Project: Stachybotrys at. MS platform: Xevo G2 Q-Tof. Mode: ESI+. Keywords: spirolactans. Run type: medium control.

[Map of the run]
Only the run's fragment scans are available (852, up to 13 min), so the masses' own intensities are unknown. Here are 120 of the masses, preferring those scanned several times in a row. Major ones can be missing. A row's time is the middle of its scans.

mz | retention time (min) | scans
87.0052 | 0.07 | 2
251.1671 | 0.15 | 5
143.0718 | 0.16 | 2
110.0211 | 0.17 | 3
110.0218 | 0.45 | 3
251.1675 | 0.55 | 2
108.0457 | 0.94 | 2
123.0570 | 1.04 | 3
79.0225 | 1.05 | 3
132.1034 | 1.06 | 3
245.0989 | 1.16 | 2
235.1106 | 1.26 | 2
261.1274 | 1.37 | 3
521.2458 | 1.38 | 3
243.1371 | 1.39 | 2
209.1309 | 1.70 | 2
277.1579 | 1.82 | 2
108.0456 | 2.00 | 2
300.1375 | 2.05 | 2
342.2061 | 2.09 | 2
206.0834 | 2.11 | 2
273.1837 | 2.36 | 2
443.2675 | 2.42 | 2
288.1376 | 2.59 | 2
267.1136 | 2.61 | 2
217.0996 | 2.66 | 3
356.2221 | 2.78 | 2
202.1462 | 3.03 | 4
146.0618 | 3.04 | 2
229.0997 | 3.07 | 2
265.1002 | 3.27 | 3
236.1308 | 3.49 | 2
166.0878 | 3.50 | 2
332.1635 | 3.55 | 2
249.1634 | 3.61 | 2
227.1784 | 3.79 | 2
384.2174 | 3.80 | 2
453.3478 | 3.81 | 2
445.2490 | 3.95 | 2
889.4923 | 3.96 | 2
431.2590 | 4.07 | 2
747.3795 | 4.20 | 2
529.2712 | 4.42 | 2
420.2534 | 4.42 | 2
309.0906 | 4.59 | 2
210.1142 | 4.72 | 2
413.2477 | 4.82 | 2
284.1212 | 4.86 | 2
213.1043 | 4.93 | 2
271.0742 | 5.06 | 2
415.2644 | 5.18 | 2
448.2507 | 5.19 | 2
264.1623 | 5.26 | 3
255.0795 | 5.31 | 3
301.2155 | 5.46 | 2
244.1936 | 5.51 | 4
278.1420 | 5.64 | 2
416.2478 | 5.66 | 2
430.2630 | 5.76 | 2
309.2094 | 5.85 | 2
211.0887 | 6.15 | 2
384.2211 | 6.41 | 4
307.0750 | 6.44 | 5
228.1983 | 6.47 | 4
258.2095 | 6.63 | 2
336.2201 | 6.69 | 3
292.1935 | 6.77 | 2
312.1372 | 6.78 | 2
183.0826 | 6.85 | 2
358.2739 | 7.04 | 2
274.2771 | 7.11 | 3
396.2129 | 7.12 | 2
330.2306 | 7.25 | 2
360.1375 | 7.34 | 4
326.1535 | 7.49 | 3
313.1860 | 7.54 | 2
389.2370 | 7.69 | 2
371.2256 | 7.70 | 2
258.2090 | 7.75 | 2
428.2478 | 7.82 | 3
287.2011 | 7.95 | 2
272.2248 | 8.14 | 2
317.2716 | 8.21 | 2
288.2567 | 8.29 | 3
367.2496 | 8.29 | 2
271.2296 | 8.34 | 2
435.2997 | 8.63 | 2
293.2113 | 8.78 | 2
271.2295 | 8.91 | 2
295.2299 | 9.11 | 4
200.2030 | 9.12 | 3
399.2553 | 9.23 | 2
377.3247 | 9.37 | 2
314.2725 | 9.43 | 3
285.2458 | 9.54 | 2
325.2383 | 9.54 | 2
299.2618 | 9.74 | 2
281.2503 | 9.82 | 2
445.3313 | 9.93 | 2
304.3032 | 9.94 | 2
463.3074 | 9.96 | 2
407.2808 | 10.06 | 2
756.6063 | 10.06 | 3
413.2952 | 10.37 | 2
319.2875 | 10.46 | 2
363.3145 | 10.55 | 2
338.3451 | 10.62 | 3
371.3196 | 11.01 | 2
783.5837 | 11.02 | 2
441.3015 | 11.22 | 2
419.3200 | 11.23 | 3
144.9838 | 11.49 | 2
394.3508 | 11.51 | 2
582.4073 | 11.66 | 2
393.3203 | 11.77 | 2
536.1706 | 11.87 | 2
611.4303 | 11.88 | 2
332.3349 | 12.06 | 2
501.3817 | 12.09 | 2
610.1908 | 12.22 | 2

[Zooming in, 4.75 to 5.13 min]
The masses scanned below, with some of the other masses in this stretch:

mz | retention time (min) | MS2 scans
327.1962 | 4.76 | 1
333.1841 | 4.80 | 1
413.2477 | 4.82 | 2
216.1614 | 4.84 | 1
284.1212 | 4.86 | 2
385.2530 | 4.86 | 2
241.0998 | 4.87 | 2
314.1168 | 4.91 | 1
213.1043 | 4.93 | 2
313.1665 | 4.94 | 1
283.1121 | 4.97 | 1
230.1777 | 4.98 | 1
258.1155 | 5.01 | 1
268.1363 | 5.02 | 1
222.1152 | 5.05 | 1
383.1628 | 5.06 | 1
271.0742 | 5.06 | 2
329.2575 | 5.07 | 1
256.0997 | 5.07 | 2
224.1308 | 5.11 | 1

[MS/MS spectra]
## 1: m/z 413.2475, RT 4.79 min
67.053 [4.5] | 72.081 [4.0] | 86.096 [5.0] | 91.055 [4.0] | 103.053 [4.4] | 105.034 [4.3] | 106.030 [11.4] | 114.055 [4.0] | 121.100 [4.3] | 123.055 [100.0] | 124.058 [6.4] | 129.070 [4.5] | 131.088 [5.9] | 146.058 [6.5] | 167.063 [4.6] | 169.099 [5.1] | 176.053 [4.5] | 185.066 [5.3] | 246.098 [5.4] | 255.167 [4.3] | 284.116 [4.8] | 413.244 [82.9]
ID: Ion formula probably C24H33N2O4+. (p = 0.60).
Peaks: 67.053 C5H7+ | 72.081 C4H10N+ | 86.096 C5H12N+ | 103.053 C8H7+ | 105.034 C7H5O+ | 114.055 C5H8NO2+ | 121.100 C9H13+ | 123.055 C6H7N2O+ | 129.070 C10H9+ | 413.244 C24H33N2O4+ precursor

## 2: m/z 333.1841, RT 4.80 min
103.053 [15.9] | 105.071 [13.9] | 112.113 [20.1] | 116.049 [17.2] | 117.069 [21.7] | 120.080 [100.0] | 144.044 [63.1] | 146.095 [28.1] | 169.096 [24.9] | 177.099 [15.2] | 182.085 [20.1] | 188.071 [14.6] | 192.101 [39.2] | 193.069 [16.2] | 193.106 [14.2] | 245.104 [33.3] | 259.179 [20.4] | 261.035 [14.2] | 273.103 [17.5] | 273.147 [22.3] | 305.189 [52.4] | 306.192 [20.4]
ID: Ion formula probably C18H25N2O4+. (p = 0.67).
Peaks: 103.053 C8H7+ | 105.071 C8H9+ | 112.113 C7H14N+ | 116.049 C8H6N+ | 117.069 C9H9+ | 120.080 C8H10N+ | 144.044 C9H6NO+ | 169.096 C8H13N2O2+ | 188.071 C11H10NO2+ | 192.101 C11H14NO2+ | 245.104 C14H15NO3+• | 259.179 C16H23N2O+ | 273.147 C17H21O3+

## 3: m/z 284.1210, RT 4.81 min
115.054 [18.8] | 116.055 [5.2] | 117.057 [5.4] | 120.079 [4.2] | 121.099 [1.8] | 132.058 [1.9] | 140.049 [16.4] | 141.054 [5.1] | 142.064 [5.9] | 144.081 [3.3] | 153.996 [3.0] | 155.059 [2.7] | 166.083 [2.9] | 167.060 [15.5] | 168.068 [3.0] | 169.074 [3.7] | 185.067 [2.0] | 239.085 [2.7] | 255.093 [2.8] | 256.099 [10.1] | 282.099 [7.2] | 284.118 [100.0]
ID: C19H14N3+; most likely C19H13N3 as [M+H]+. No structure assigned. (p = 0.89).
Peaks: 115.054 C9H7+ | 140.049 C10H6N+ | 155.059 C10H7N2+ | 167.060 C11H7N2+ | 168.068 C11H8N2+• | 256.099 C18H12N2+• | 284.118 C19H14N3+ precursor
Possible structures for C19H13N3 [M+H]+ (probability): Eudistomin U, c1ccc2c(-c3nccc4c3[nH]c3ccccc34)c[nH]c2c1 (32%) | Marinoquinoline E, c1ccc2c(c1)nc(-c1c[nH]c3ccccc13)c1[nH]ccc12 (19%) | 1-(2H-indol-3-yl)-9H-pyrido[3,4-b]indole, c1ccc2c(c1)=NCC=2c1nccc2c1[nH]c1ccccc12 (5%) | something else (44%)

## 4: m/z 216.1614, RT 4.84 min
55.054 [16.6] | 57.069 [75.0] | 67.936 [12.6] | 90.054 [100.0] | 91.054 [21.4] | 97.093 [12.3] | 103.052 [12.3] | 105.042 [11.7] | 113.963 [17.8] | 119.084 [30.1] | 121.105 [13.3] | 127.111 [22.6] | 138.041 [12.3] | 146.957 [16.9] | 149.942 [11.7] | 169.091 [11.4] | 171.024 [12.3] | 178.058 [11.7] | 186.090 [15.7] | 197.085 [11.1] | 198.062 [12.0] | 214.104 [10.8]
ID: C11H22NO3+; most likely C11H21NO3 as [M+H]+. No structure assigned. (p = 0.83). Class: Carboxylic acids and derivatives.
Peaks: 55.054 C4H7+ | 57.069 C4H9+ | 90.054 C3H8NO2+ | 91.054 C7H7+ | 119.084 C9H11+ | 127.111 C8H15O+
Possible structures for C11H21NO3 [M+H]+ (probability): Ala-C8:0, CCCCCCCC(=O)NC(C)C(=O)O (25%) | 2-[methyl(octanoyl)amino]acetic acid, CCCCCCCC(=O)N(C)CC(=O)O (4%) | something else (71%)

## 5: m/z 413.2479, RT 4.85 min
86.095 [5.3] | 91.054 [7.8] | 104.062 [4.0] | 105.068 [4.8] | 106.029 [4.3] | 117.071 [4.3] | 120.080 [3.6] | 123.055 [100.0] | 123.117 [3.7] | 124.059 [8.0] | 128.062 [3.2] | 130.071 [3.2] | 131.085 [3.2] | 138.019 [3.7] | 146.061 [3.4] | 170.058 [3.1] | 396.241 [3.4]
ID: C24H33N2O4+; most likely C24H32N2O4 as [M+H]+. No structure assigned. (p = 0.81).
Peaks: 91.054 C7H7+ | 106.029 C6H4NO+ | 123.055 C6H7N2O+

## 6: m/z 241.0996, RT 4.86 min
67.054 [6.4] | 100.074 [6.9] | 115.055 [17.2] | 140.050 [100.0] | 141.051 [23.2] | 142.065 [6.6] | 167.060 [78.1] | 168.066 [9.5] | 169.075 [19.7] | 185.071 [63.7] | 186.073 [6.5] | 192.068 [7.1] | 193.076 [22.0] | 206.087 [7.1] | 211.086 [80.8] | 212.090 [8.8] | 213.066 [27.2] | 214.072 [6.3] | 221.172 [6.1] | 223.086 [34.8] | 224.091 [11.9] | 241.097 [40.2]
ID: Composition C14H13N2O2+; not identified further. Possibly formed in the source. (p = 1.00).
Peaks: 67.054 C5H7+ | 140.050 C10H6N+ | 142.065 C10H8N+ | 167.060 C11H7N2+ | 169.075 C11H9N2+ | 185.071 C11H9N2O+ | 193.076 C13H9N2+ | 211.086 C13H11N2O+ | 213.066 C12H9N2O2+ | 223.086 C14H11N2O+ | 241.097 C14H13N2O2+ precursor

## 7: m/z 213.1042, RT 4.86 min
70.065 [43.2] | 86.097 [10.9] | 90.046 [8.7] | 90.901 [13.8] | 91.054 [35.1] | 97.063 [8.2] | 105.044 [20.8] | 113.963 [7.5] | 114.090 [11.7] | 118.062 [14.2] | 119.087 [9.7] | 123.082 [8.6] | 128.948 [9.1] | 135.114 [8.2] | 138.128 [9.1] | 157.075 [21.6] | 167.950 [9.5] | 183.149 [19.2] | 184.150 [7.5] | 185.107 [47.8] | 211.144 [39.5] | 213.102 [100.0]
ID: C13H13N2O+; most likely C13H12N2O as [M+H]+. No structure assigned.

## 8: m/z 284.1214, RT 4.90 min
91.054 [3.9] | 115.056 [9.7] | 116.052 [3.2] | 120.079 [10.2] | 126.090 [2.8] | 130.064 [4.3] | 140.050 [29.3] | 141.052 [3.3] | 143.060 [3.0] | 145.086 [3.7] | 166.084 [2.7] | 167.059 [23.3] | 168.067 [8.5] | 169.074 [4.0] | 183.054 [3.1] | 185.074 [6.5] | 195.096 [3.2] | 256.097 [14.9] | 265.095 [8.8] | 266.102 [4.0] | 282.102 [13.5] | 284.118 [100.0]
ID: C19H14N3+; most likely C19H13N3 as [M+H]+. No structure assigned.

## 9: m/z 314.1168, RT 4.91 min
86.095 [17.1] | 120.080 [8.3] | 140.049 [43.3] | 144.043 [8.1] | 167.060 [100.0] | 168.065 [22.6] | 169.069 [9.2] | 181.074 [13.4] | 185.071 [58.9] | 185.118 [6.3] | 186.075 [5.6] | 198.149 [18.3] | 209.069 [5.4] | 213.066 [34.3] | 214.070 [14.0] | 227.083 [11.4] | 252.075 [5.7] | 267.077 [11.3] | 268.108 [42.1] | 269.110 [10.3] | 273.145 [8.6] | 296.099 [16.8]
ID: [M+H]+ of C16H15N3O4; best candidate, uncertain: CC(O)C(NC(=O)c1cc2c(cn1)[nH]c1ccccc12)C(=O)O. (p = 0.55).
Peaks: 120.080 C8H10N+ | 140.049 C10H6N+ | 144.043 C9H6NO+ | 167.060 C11H7N2+ | 181.074 C12H9N2+ | 185.071 C11H9N2O+ | 213.066 C12H9N2O2+ | 252.075 C14H10N3O2+ | 267.077 C15H11N2O3+ | 268.108 C15H14N3O2+
Possible structures for C16H15N3O4 [M+H]+ (probability): CC(O)C(NC(=O)c1cc2c(cn1)[nH]c1ccccc12)C(=O)O (55%) | CC(O)C(NC(=O)c1nccc2c1[nH]c1ccccc12)C(=O)O (in silico) (4%) | something else (41%)

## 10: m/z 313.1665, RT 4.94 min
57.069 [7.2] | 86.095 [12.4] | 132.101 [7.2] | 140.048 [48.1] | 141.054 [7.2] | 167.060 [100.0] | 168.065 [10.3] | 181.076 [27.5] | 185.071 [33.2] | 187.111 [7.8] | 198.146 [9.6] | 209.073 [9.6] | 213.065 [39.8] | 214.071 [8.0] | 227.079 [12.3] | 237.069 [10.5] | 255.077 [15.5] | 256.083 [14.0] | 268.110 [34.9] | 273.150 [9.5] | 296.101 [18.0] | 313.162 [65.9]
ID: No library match. Formula: undetermined. Fragments with one fitting formula: 86.095 C5H12N+, 57.069 C4H9+.

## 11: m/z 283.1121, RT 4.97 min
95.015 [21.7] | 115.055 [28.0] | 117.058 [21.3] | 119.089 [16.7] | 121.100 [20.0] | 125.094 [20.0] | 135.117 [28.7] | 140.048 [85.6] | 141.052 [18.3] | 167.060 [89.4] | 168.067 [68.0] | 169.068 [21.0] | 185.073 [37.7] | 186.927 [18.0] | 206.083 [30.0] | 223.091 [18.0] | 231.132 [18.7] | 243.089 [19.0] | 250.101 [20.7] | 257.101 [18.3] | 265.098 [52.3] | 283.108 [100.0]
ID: Ion formula probably C16H15N2O3+. A better scan would help confirm this.

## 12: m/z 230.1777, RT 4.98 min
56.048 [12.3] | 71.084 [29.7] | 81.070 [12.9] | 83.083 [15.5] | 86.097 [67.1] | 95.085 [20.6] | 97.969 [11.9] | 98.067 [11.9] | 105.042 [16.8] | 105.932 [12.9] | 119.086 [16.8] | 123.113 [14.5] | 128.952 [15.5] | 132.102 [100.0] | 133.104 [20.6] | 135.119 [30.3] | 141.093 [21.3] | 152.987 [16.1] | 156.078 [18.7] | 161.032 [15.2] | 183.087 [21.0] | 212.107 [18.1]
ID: Composition C12H24NO3+; not identified further.

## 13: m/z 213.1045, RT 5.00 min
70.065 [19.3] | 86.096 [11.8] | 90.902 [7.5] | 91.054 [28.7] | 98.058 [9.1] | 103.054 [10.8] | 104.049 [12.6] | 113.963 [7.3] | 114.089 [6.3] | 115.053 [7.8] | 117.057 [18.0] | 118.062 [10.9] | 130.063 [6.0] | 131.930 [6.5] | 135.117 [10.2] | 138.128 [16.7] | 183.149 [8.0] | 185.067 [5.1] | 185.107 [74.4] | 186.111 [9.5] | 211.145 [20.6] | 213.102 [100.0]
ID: C13H13N2O+; most likely C13H12N2O as [M+H]+. No structure assigned. (p = 0.82).
Peaks: 70.065 C4H8N+ | 91.054 C7H7+ | 103.054 C8H7+ | 104.049 C7H6N+ | 117.057 C8H7N+• | 185.107 C12H13N2+ | 213.102 C13H13N2O+ precursor

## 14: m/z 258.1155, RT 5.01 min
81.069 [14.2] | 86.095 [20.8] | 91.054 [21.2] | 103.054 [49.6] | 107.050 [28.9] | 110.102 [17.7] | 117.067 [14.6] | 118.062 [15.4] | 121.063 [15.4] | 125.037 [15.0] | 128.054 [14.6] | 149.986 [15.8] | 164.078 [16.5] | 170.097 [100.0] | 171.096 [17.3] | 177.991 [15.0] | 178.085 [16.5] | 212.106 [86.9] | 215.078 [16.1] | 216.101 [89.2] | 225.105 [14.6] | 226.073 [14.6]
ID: C15H16NO3+; most likely C15H15NO3 as [M+H]+. No structure assigned. (p = 0.84).
Peaks: 81.069 C6H9+ | 91.054 C7H7+ | 103.054 C8H7+ | 107.050 C7H7O+ | 170.097 C12H12N+ | 178.085 C10H12NO2+ | 212.106 C14H14NO+ | 216.101 C13H14NO2+

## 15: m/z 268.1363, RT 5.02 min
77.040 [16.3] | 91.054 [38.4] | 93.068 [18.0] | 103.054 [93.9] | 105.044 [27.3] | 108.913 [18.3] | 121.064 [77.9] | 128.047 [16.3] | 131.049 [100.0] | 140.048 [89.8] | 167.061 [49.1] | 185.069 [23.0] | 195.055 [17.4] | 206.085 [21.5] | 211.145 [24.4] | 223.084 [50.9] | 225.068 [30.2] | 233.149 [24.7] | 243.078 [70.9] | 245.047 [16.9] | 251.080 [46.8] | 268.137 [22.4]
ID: C17H18NO2+; most likely C17H17NO2 as [M+H]+. No structure assigned. Much of the strong signal is not assigned to this ion.

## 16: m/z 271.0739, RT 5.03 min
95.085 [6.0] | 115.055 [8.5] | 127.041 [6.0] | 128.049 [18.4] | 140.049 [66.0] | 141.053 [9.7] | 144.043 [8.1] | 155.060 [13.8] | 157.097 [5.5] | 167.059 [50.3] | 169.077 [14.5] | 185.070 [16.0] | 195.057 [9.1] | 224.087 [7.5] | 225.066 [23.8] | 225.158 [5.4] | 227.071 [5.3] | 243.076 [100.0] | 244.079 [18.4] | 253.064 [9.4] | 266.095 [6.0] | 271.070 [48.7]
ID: C14H11N2O4+; most likely C14H10N2O4 as [M+H]+. No structure assigned. (p = 0.96). Class: Harmala alkaloids.
Peaks: 115.055 C9H7+ | 128.049 C9H6N+ | 140.049 C10H6N+ | 155.060 C10H7N2+ | 185.070 C11H9N2O+ | 225.066 C13H9N2O2+ | 243.076 C13H11N2O3+ | 271.070 C14H11N2O4+ precursor

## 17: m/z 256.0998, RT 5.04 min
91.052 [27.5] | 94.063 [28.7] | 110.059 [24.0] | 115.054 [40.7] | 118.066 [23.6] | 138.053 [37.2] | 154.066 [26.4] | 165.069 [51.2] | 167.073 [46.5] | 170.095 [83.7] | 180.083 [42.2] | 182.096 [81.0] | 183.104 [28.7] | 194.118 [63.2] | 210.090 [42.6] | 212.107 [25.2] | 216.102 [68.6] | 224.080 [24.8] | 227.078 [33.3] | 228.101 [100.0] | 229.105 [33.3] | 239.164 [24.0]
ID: Ion formula probably C15H14NO3+.

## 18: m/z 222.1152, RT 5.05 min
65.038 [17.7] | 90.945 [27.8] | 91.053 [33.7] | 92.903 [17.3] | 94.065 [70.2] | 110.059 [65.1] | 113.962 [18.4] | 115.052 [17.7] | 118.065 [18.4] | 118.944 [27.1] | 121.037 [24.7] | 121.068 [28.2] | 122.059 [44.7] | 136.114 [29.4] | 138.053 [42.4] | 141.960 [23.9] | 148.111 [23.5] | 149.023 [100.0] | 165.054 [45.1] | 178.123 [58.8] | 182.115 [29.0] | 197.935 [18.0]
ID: C12H16NO3+; most likely C12H15NO3 as [M+H]+. No structure assigned.

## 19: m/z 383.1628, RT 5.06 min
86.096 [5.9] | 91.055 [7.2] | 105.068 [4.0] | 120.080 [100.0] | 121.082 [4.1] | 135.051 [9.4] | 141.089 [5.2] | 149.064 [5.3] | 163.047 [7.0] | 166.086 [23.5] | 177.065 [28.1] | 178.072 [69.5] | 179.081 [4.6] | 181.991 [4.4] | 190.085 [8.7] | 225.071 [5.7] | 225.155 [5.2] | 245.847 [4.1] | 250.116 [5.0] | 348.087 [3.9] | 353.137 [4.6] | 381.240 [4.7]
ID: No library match. Formula: undetermined. Fragments with one fitting formula: 120.080 C8H10N+, 91.055 C7H7+, 86.096 C5H12N+. Possible markers: 120.080 (phenylalanine immonium).

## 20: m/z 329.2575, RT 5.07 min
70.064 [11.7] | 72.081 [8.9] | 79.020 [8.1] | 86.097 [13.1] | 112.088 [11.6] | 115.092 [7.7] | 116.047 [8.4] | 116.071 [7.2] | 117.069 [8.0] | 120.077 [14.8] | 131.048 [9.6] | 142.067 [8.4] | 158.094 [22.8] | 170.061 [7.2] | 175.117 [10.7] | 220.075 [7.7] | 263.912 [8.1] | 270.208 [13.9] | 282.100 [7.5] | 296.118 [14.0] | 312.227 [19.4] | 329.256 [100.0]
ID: Formula only (level 4): C16H32N4O3, [M+H]+.
Peaks: 70.064 C4H8N+ | 72.081 C4H10N+ | 86.097 C5H12N+ | 116.071 C5H10NO2+ | 117.069 C9H9+ | 120.077 C3H10N3O2+ | 131.048 C9H7O+ | 170.061 C11H8NO+ | 270.208 C15H28NO3+ | 312.227 C16H30N3O3+ | 329.256 C16H33N4O3+ precursor

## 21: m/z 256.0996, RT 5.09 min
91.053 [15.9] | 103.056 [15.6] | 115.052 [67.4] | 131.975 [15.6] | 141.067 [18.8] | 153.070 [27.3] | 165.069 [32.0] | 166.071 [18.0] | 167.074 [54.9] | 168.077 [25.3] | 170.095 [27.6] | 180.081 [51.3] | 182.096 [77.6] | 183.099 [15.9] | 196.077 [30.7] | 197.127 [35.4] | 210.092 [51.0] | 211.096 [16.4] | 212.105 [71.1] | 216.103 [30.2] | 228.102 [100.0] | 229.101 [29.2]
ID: C15H14NO3+; most likely C15H13NO3 as [M+H]+. No structure assigned. (p = 0.84).
Peaks: 91.053 C7H7+ | 153.070 C12H9+ | 165.069 C13H9+ | 167.074 C12H9N+• | 180.081 C13H10N+ | 182.096 C13H12N+ | 196.077 C13H10NO+ | 210.092 C14H12NO+ | 212.105 C14H14NO+ | 228.102 C14H14NO2+
Possible structures for C15H13NO3 [M+H]+ (probability): O=Cc1ccc2n1C(Cc1ccccc1)C(=O)OC2 (28%) | pranoprofen, CC(C(=O)O)c1ccc2c(c1)Cc1cccnc1O2 (4%) | something else (68%)

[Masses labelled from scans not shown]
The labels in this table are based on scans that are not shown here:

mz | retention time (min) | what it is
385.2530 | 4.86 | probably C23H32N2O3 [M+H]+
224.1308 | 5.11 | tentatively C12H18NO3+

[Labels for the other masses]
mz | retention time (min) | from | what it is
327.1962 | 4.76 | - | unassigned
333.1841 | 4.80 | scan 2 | tentatively C18H25N2O4+
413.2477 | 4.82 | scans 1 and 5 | probably C24H32N2O4 [M+H]+
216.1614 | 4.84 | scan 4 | probably C11H21NO3 [M+H]+
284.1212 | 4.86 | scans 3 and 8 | probably C19H13N3 [M+H]+
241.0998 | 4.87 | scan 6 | C14H13N2O2+
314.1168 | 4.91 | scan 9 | tentatively CC(O)C(NC(=O)c1cc2c(cn1)[nH]c1ccccc12)C(=O)O, C16H15N3O4 [M+H]+
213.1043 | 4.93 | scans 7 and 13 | probably C13H12N2O [M+H]+
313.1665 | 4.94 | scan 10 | unassigned
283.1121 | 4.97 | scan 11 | tentatively C16H15N2O3+
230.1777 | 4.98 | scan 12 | probably C12H24NO3+
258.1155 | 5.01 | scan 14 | probably C15H15NO3 [M+H]+
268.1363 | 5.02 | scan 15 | probably C17H17NO2 [M+H]+ (the spectrum may be mixed)
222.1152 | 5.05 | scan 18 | probably C12H15NO3 [M+H]+
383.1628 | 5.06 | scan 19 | unassigned
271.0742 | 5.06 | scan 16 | probably C14H10N2O4 [M+H]+
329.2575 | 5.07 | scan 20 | probably C16H32N4O3 [M+H]+
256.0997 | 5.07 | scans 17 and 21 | probably C15H13NO3 [M+H]+